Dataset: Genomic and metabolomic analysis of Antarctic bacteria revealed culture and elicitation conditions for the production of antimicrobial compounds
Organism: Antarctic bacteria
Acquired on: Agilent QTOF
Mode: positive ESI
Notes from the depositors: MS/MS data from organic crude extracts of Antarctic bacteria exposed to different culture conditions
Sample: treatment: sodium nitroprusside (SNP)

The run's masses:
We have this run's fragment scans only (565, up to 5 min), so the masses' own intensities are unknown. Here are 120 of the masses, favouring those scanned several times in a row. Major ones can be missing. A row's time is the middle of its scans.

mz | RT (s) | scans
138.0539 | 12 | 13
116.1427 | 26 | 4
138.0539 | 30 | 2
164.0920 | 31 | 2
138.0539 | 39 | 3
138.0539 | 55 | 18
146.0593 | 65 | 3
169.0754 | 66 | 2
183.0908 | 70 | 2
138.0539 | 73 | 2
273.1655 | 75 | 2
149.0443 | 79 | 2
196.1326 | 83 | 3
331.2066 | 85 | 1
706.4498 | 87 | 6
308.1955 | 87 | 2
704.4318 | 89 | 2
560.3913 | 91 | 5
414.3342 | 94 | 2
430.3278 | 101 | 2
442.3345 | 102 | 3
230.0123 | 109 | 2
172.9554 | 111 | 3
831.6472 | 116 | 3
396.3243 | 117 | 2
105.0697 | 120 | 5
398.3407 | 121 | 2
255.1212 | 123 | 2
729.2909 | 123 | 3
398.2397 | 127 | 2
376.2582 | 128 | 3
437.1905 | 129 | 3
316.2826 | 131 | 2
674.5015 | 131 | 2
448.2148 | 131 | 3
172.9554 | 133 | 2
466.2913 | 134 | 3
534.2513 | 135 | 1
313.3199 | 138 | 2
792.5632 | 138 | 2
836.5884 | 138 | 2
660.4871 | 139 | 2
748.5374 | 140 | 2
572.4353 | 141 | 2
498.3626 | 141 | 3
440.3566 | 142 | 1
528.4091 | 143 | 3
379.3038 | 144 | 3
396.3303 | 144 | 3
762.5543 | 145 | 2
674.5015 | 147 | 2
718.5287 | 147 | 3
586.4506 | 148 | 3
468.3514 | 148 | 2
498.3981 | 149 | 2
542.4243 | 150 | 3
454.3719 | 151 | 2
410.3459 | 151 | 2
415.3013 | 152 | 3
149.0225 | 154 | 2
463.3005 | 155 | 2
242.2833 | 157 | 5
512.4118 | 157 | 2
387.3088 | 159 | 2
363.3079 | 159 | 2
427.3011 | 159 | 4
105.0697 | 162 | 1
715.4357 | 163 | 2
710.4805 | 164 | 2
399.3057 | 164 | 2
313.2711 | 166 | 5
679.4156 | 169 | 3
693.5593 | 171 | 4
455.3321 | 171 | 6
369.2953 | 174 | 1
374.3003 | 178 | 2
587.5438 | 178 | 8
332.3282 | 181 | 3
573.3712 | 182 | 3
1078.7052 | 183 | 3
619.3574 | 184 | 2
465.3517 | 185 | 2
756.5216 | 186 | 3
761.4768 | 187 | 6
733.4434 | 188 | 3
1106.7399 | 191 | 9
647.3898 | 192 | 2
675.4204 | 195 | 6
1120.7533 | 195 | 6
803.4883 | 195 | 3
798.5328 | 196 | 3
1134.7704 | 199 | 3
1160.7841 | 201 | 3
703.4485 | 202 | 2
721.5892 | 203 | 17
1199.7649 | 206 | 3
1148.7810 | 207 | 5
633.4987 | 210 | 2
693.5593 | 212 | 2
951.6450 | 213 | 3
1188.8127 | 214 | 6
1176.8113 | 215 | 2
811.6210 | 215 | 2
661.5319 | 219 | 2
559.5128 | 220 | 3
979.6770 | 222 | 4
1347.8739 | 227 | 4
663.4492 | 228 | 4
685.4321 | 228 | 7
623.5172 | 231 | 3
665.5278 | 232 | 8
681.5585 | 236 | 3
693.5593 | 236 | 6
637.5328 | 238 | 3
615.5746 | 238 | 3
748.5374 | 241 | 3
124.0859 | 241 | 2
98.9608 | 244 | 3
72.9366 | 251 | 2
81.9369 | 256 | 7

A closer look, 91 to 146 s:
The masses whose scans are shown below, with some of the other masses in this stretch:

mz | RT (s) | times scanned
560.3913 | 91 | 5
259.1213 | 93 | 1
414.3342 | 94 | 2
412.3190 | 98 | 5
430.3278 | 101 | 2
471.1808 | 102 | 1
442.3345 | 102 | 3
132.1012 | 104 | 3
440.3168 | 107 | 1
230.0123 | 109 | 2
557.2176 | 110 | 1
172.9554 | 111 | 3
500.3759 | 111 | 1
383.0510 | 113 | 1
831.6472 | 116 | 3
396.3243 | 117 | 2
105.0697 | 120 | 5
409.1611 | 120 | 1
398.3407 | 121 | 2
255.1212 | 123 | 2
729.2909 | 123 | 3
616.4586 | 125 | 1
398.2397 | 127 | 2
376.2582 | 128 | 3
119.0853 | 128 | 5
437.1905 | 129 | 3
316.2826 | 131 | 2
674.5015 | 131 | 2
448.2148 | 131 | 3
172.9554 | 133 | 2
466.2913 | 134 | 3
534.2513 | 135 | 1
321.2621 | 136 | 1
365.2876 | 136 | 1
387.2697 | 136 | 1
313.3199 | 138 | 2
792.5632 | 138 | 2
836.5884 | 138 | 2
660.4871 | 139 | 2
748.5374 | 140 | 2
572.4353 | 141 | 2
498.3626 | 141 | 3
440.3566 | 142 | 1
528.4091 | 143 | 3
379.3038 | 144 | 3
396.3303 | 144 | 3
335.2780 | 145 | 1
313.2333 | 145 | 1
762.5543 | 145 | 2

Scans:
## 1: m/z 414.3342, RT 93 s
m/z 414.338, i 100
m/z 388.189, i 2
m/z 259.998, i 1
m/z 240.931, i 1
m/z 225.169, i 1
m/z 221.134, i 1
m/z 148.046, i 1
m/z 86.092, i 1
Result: Ion formula C27H44NO2+; adduct and structure open. A better scan would help confirm this.

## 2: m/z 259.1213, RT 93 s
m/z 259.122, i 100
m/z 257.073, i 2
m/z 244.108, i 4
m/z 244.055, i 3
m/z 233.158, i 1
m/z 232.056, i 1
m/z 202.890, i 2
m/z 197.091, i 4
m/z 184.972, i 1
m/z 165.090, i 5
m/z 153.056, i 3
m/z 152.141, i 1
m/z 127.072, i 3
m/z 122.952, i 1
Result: Ion formula C18H15N2+; adduct and structure open. A better scan would help confirm this.

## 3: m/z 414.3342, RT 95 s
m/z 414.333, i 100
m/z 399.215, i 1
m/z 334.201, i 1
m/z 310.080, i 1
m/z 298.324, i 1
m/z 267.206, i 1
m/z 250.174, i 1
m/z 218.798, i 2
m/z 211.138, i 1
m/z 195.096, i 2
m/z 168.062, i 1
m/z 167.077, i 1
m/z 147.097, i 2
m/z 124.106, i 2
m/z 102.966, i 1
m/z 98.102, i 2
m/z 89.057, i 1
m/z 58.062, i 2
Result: Best ion formula, uncertain: C27H44NO2+. A better scan would help confirm this.

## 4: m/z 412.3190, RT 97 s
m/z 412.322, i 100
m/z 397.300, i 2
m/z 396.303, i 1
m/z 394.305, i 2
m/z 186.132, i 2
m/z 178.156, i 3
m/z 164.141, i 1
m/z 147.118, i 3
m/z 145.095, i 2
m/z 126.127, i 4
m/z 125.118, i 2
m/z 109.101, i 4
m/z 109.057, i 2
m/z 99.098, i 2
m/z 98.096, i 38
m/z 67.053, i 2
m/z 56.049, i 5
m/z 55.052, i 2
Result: Best ion formula, uncertain: C27H42NO2+. Estimated probability 0.68.
Peaks: 412.322: C27H42NO2+ (precursor) | 394.305: C27H40NO+ (H2O lost) | 147.118: C11H15+ | 126.127: C8H16N+ | 109.101: C8H13+ | 98.096: C6H12N+ | 67.053: C5H7+ | 56.049: C3H6N+

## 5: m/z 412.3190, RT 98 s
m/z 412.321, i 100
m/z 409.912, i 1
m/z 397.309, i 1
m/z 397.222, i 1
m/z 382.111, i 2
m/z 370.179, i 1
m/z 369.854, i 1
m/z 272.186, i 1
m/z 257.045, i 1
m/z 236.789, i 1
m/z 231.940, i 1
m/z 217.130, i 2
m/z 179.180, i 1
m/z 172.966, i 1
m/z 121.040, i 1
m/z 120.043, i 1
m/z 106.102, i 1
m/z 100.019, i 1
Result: Ion formula C27H42NO2+; adduct and structure open. A better scan would help confirm this.

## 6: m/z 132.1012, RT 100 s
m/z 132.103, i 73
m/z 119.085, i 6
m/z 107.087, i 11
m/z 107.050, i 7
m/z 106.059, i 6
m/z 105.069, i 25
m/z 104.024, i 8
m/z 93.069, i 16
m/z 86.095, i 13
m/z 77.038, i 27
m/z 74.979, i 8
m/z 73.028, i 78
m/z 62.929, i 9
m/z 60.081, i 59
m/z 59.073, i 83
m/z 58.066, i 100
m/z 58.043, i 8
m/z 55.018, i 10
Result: C6H14NO2+; most likely C6H13NO2 as [M+H]+. No structure assigned. Estimated probability 0.86.
Possible structures for C6H13NO2 [M+H]+ (probability): 0.54 Beta-alanine betaine, C[N+](C)(C)CCC(=O)[O-] | 0.46 something else
Peaks: 132.103: C6H14NO2+ (precursor) | 86.095: C5H12N+ (CH2O2 lost) | 73.028: C3H5O2+ (C3H9N lost) | 60.081: C3H10N+ (C3H4O2 lost) | 58.066: C3H8N+ (C3H6O2 lost) | 55.018: C3H3O+

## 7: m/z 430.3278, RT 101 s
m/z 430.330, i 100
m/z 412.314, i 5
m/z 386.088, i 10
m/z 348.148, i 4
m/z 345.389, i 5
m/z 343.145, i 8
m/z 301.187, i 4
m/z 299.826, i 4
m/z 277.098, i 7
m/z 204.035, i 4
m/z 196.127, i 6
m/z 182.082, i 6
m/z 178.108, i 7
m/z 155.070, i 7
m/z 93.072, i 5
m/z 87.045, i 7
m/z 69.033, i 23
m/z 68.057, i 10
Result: Best ion formula, uncertain: C27H44NO3+. A better scan would help confirm this.

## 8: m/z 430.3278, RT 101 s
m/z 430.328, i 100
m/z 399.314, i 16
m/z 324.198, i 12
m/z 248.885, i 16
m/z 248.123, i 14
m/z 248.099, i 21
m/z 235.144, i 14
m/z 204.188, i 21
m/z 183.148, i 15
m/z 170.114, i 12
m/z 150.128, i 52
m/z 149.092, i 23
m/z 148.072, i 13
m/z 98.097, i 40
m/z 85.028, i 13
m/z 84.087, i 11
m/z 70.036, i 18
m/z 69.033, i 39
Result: Best ion formula, uncertain: C27H44NO3+. A better scan would help confirm this.

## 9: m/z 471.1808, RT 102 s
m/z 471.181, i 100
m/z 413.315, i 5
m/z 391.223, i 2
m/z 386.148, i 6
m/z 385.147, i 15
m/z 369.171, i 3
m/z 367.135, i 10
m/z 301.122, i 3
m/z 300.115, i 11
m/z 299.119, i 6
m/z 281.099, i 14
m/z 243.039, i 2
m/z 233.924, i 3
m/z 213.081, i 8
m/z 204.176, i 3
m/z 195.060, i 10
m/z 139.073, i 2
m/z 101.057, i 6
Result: Likely CC(O)CC(=O)OC(C)CC(=O)OC(C)CC(=O)OC(C)CC(=O)OC(C)CC(=O)O (C20H32O11, [M+Na]+). Estimated probability 0.73. Likely class: Carboxylic acids and derivatives. A better scan would help confirm this.
Possible structures for C20H32O11 [M+Na]+ (probability): 0.73 CC(O)CC(=O)OC(C)CC(=O)OC(C)CC(=O)OC(C)CC(=O)OC(C)CC(=O)O | 0.27 something else
Peaks: 471.181: C20H32NaO11+ (precursor) | 369.171: C15H29O10+ | 301.122: C12H22NaO7+

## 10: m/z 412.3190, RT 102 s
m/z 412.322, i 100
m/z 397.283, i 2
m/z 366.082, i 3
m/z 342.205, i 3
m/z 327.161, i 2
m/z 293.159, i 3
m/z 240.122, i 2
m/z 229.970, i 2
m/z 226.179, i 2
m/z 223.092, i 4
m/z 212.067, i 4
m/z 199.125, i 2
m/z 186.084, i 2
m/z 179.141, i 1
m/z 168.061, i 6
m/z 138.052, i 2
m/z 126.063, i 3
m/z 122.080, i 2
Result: Best ion formula, uncertain: C27H42NO2+. A better scan would help confirm this.

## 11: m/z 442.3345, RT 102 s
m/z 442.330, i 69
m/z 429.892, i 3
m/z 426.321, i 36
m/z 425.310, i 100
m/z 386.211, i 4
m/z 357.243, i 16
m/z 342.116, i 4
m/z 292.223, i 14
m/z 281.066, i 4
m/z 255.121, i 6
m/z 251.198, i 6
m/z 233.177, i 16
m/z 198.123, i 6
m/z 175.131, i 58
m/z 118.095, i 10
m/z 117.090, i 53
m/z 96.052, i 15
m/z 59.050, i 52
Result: Mass differences fit NH3 to 425.310. Fragments with one fitting formula: 59.050 C3H7O+.

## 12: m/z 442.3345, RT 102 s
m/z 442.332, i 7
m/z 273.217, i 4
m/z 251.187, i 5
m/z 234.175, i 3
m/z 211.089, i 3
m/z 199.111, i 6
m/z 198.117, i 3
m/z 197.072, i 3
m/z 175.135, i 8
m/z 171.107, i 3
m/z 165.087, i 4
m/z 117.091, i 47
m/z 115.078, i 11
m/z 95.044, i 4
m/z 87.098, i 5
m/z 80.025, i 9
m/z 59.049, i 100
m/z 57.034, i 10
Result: Likely PPG (7), CC(O)COC(C)COC(C)COC(C)COC(C)COC(C)COC(C)CO (C21H44O8, [M+NH4]+). Estimated probability 0.82. Likely class: Organooxygen compounds.
Possible structures for C21H44O8 [M+NH4]+ (probability): 0.82 PPG (7), CC(O)COC(C)COC(C)COC(C)COC(C)COC(C)COC(C)CO | 0.03 CC(O)COCC(C)OCC(C)OCC(C)OCC(C)OCC(C)OCC(C)O | 0.15 something else
Peaks: 442.332: C21H48NO8+ (precursor) | 199.111: C14H15O+ | 117.091: C6H13O2+ | 59.049: C3H7O+ | 57.034: C3H5O+

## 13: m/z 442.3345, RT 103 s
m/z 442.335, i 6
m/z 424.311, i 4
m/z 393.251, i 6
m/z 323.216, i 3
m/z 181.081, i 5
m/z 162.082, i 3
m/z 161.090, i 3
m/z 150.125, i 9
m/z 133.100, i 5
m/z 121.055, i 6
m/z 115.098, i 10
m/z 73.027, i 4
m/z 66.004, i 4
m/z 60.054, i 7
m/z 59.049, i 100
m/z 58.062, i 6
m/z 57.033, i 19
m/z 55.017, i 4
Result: Likely PPG (7), CC(O)COC(C)COC(C)COC(C)COC(C)COC(C)COC(C)CO (C21H44O8, [M+NH4]+). Estimated probability 0.80. Likely class: Organooxygen compounds. A better scan would help confirm this.
Possible structures for C21H44O8 [M+NH4]+ (probability): 0.80 PPG (7), CC(O)COC(C)COC(C)COC(C)COC(C)COC(C)COC(C)CO | 0.03 CC(O)COCC(C)OCC(C)OCC(C)OCC(C)OCC(C)OCC(C)O | 0.17 something else
Peaks: 442.335: C21H48NO8+ (precursor) | 133.100: C10H13+ | 59.049: C3H7O+ | 57.033: C3H5O+ | 55.017: C3H3O+

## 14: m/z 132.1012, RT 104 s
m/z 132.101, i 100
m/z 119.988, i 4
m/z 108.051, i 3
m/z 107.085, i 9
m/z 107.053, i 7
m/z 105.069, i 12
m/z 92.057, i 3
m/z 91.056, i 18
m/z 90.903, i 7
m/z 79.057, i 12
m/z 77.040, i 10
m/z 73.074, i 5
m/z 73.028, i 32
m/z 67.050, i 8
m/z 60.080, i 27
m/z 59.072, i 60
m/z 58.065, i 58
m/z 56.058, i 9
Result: Ion formula C6H14NO2+; adduct and structure open. A better scan would help confirm this. Estimated probability 0.98.
Possible structures (probability): 0.17 (2-hydroxy-3-oxopropyl)-trimethylazanium, C[N+](C)(C)CC(O)C=O as [M]+ | 0.13 Beta-alanine betaine, C[N+](C)(C)CCC(=O)[O-] as [M+H]+ | 0.70 something else
Peaks: 132.101: C6H14NO2+ (precursor) | 73.028: C3H5O2+ (C3H9N lost) | 60.080: C3H10N+ (C3H4O2 lost) | 58.065: C3H8N+ (C3H6O2 lost)

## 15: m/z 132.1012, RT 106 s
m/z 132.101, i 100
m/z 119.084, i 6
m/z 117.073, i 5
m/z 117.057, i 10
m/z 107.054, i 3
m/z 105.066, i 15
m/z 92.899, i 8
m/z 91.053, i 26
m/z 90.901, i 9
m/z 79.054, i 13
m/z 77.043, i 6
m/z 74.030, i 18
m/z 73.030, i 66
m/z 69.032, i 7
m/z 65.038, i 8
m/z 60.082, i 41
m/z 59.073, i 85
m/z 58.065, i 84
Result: Ion formula C6H14NO2+; adduct and structure open. A better scan would help confirm this. Estimated probability 0.98.
Possible structures (probability): 0.17 (2-hydroxy-3-oxopropyl)-trimethylazanium, C[N+](C)(C)CC(O)C=O as [M]+ | 0.13 Beta-alanine betaine, C[N+](C)(C)CCC(=O)[O-] as [M+H]+ | 0.70 something else
Peaks: 132.101: C6H14NO2+ (precursor) | 79.054: C6H7+ (2 H2O + NH3 lost) | 69.032: C4H5O+ | 65.038: C5H5+ | 60.082: C3H10N+ (C3H4O2 lost) | 58.065: C3H8N+ (C3H6O2 lost)

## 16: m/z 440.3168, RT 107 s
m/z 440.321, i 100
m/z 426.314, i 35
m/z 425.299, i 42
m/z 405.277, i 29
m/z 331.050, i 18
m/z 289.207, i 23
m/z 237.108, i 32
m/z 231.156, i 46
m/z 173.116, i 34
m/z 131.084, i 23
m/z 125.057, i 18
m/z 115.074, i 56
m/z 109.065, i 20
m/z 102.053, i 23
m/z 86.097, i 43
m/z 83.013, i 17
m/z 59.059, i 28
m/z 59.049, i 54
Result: Mass differences fit H2O + NH3 to 405.277. Fragments with one fitting formula: 86.097 C5H12N+, 83.013 C4H3O2+, 59.059 C2H7N2+, 59.049 C3H7O+. Possible markers: 86.097 (leucine or isoleucine immonium).

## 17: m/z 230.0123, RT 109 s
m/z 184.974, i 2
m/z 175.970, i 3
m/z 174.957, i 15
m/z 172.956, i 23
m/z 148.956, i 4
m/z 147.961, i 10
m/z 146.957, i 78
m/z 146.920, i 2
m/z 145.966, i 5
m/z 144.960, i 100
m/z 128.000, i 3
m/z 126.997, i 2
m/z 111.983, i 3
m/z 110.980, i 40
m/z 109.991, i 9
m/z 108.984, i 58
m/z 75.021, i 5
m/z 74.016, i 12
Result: C10H10Cl2NO+; most likely C10H9Cl2NO as [M+H]+. No structure assigned. Estimated probability 0.84. Likely class: Benzene and substituted derivatives.
Possible structures for C10H9Cl2NO [M+H]+ (probability): 0.06 2,4-dichloro-N-cyclopropylbenzamide, O=C(NC1CC1)c1ccc(Cl)cc1Cl | 0.04 2,3-dichloro-N-cyclopropylbenzamide, O=C(NC1CC1)c1cccc(Cl)c1Cl | 0.90 something else
Peaks: 172.956: C7H3Cl2O+ (C3H7N lost) | 144.960: C6H3Cl2+ (C4H7NO lost)

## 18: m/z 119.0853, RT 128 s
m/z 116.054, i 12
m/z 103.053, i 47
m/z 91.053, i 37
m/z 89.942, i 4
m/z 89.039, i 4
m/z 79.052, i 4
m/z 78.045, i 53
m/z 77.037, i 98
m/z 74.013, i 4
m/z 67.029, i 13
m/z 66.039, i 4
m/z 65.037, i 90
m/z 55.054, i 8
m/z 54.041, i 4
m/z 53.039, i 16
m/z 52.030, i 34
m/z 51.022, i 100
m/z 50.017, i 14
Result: Ion formula C9H11+; adduct and structure open. Estimated probability 0.99.
Peaks: 103.053: C8H7+ (CH4 lost) | 91.053: C7H7+ (C2H4 lost) | 89.039: C7H5+ (C2H6 lost) | 77.037: C6H5+ (C3H6 lost) | 65.037: C5H5+ (C4H6 lost) | 55.054: C4H7+ (C5H4 lost) | 53.039: C4H5+ (C5H6 lost) | 51.022: C4H3+ (C5H8 lost)

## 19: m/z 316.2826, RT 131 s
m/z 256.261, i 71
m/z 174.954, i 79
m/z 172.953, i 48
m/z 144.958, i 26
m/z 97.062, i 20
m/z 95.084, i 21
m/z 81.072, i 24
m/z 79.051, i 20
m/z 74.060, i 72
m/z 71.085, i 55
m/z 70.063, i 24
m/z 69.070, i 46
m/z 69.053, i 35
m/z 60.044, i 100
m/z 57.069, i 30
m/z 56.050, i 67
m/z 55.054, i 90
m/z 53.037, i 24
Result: Ion formula C18H38NO3+; adduct and structure open. Estimated probability 0.96.
Possible structures for C18H34O3 [M+NH4]+ (probability): 0.15 FA 18:1+1O, CCCCCCCCC1OC1CCCCCCCC(=O)O | 0.85 something else
Peaks: 256.261: C16H34NO+ (C2H4O2 lost) | 95.084: C7H11+ | 74.060: C3H8NO+ | 71.085: C5H11+ | 69.070: C5H9+ | 60.044: C2H6NO+ | 57.069: C4H9+ | 56.050: C3H6N+ | 55.054: C4H7+ | 53.037: C4H5+

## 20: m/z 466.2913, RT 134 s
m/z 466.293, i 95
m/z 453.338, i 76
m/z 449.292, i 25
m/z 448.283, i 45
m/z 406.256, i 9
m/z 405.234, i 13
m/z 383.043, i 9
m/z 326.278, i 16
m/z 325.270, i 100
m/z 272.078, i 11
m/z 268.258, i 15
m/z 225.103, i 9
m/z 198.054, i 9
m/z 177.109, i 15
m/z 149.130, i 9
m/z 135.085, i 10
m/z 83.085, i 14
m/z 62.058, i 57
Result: Fragments are those of a lysophosphatidylethanolamine. Mass fits LPE 17:1, C22H44NO7P, as [M+H]+. The chain is known only by its carbons and double bonds.
Peaks: 466.293: C22H45NO7P+ (precursor) | 448.283: C22H43NO6P+ (H2O lost) | 325.270: C20H37O3+ | 149.130: C11H17+ | 83.085: C6H11+ | 62.058: C2H8NO+

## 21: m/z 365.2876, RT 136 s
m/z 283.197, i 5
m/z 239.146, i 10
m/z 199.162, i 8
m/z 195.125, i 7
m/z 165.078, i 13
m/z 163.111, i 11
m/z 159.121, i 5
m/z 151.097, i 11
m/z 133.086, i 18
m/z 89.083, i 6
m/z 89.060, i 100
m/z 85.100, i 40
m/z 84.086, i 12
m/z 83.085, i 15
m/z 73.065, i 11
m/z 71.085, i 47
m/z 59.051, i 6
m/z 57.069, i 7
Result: C19H41O6+; most likely C19H40O6 as [M+H]+. No structure assigned. Estimated probability 0.95. Likely class: Organooxygen compounds.
Peaks: 239.146: C10H23O6+ | 163.111: C11H15O+ | 151.097: C6H15O4+ | 133.086: C6H13O3+ | 89.060: C4H9O2+ | 85.100: C6H13+ | 83.085: C6H11+ | 73.065: C4H9O+ | 71.085: C5H11+ | 57.069: C4H9+

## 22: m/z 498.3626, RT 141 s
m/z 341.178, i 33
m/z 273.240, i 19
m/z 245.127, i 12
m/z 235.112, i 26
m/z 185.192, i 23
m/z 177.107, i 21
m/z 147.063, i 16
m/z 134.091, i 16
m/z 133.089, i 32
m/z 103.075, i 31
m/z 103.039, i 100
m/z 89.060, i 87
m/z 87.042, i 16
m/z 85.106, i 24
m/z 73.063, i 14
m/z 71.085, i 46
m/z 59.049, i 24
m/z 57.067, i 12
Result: Ion formula C24H52NO9+; adduct and structure open. Estimated probability 0.99.
Peaks: 341.178: C14H29O9+ | 273.240: C16H33O3+ | 147.063: C6H11O4+ | 103.075: C5H11O2+ | 103.039: C4H7O3+ | 89.060: C4H9O2+ | 73.063: C4H9O+ | 71.085: C5H11+ | 59.049: C3H7O+

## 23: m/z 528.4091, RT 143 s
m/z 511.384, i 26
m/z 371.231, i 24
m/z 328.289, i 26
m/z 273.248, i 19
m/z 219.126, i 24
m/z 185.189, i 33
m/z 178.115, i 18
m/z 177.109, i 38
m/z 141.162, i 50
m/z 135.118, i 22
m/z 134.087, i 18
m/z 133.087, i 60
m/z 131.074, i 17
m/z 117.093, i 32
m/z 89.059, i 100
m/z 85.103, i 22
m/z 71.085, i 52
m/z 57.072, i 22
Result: Ion formula C26H58NO9+; adduct and structure open. Estimated probability 1.00. Likely class: Organooxygen compounds.
Peaks: 511.384: C26H55O9+ (NH3 lost) | 185.189: C12H25O+ | 141.162: C10H21+ | 135.118: C10H15+ | 133.087: C6H13O3+ | 89.059: C4H9O2+ | 71.085: C5H11+

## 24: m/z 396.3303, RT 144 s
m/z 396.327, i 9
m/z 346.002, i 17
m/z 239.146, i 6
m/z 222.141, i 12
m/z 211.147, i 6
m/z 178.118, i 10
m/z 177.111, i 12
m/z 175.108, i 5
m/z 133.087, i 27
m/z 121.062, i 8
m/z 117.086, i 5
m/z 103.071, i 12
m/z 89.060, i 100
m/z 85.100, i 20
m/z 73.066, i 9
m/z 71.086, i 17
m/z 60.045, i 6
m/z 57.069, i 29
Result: Ion formula C20H46NO6+; adduct and structure open. Estimated probability 1.00. Likely class: Organooxygen compounds.
Peaks: 396.327: C20H46NO6+ (precursor) | 239.146: C10H23O6+ | 177.111: C8H17O4+ | 89.060: C4H9O2+ | 85.100: C6H13+ | 73.066: C4H9O+ | 71.086: C5H11+ | 57.069: C4H9+

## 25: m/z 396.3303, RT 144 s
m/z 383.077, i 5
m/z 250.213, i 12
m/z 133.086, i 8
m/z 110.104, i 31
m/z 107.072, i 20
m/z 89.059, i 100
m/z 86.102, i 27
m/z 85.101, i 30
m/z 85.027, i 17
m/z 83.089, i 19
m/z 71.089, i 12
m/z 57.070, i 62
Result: C20H46NO6+; most likely C20H42O6 as [M+NH4]+. No structure assigned. Estimated probability 0.91. Likely class: Organooxygen compounds.
Possible structures for C20H42O6 [M+NH4]+ (probability): 0.49 2-[2-[2-[2-(2-decoxyethoxy)ethoxy]ethoxy]ethoxy]ethanol, CCCCCCCCCCOCCOCCOCCOCCOCCO | 0.04 CCCCCCC(C)CCOCCOCCOCCOCCOCCO | 0.03 CCCCC(C)CCCCOCCOCCOCCOCCOCCO | 0.44 something else
Peaks: 133.086: C6H13O3+ | 89.059: C4H9O2+ | 85.101: C6H13+ | 85.027: C4H5O2+ | 57.070: C4H9+

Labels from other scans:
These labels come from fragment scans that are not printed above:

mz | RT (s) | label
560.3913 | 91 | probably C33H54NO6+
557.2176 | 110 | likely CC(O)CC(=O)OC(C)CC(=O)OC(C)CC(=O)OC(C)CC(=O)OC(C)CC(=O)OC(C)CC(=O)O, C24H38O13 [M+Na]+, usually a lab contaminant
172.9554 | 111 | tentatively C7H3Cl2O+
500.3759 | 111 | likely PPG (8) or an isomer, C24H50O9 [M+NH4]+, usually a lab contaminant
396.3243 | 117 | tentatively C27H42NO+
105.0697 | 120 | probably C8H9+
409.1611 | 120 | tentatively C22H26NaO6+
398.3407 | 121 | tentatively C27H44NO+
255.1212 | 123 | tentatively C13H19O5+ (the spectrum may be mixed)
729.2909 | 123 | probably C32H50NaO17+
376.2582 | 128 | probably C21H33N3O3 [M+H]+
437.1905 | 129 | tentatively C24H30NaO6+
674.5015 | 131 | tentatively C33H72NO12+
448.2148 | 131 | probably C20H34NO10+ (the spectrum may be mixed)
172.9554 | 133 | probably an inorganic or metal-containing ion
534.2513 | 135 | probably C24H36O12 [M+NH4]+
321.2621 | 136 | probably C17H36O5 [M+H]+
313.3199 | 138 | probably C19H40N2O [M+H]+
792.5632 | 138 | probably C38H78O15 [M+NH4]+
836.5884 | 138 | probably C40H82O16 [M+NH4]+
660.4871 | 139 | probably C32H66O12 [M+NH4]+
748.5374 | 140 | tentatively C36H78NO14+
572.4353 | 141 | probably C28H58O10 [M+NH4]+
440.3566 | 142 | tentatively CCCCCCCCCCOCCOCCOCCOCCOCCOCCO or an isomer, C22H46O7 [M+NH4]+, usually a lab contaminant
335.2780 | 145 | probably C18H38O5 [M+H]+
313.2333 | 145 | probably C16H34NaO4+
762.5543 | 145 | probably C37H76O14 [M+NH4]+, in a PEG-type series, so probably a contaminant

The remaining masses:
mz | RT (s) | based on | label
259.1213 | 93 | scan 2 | probably C18H15N2+
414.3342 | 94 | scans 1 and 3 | probably C27H44NO2+
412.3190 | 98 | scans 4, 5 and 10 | tentatively C27H42NO2+
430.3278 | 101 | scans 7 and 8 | tentatively C27H44NO3+
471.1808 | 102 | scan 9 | likely CC(O)CC(=O)OC(C)CC(=O)OC(C)CC(=O)OC(C)CC(=O)OC(C)CC(=O)O, C20H32O11 [M+Na]+
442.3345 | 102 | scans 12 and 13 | likely PPG (7), C21H44O8 [M+NH4]+, usually a lab contaminant
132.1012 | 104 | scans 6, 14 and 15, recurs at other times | probably C6H13NO2 [M+H]+ (perhaps background, or a peak's tail)
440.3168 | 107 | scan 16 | unassigned
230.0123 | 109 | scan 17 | probably C10H9Cl2NO [M+H]+
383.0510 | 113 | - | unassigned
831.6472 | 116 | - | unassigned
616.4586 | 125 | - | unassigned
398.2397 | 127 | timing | probably [M+Na]+ of the molecule that gives 376.2582 (C21H33N3O3)
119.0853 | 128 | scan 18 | C9H11+
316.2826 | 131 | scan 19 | C18H38NO3+
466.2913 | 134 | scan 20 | LPE 17:1, C22H44NO7P [M+H]+
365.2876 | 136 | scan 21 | probably C19H40O6 [M+H]+
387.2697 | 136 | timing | probably [M+Na]+ of the molecule that gives 365.2876 (C19H40O6)
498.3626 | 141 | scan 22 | C24H52NO9+
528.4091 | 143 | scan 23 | C26H58NO9+
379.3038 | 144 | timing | probably [M+H]+ of the molecule that gives 396.3303 (C20H42O6)
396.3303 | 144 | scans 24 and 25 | probably C20H42O6 [M+NH4]+

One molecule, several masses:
- At 128 s, 2 masses probably come from one molecule, C21H33N3O3: 376.2582 [M+H]+ and 398.2397 [M+Na]+.
- At 136 s, 2 masses probably come from one molecule, C19H40O6: 365.2876 [M+H]+ and 387.2697 [M+Na]+.
- At 144 s, 2 masses probably come from one molecule, C20H42O6: 396.3303 [M+NH4]+ and 379.3038 [M+H]+.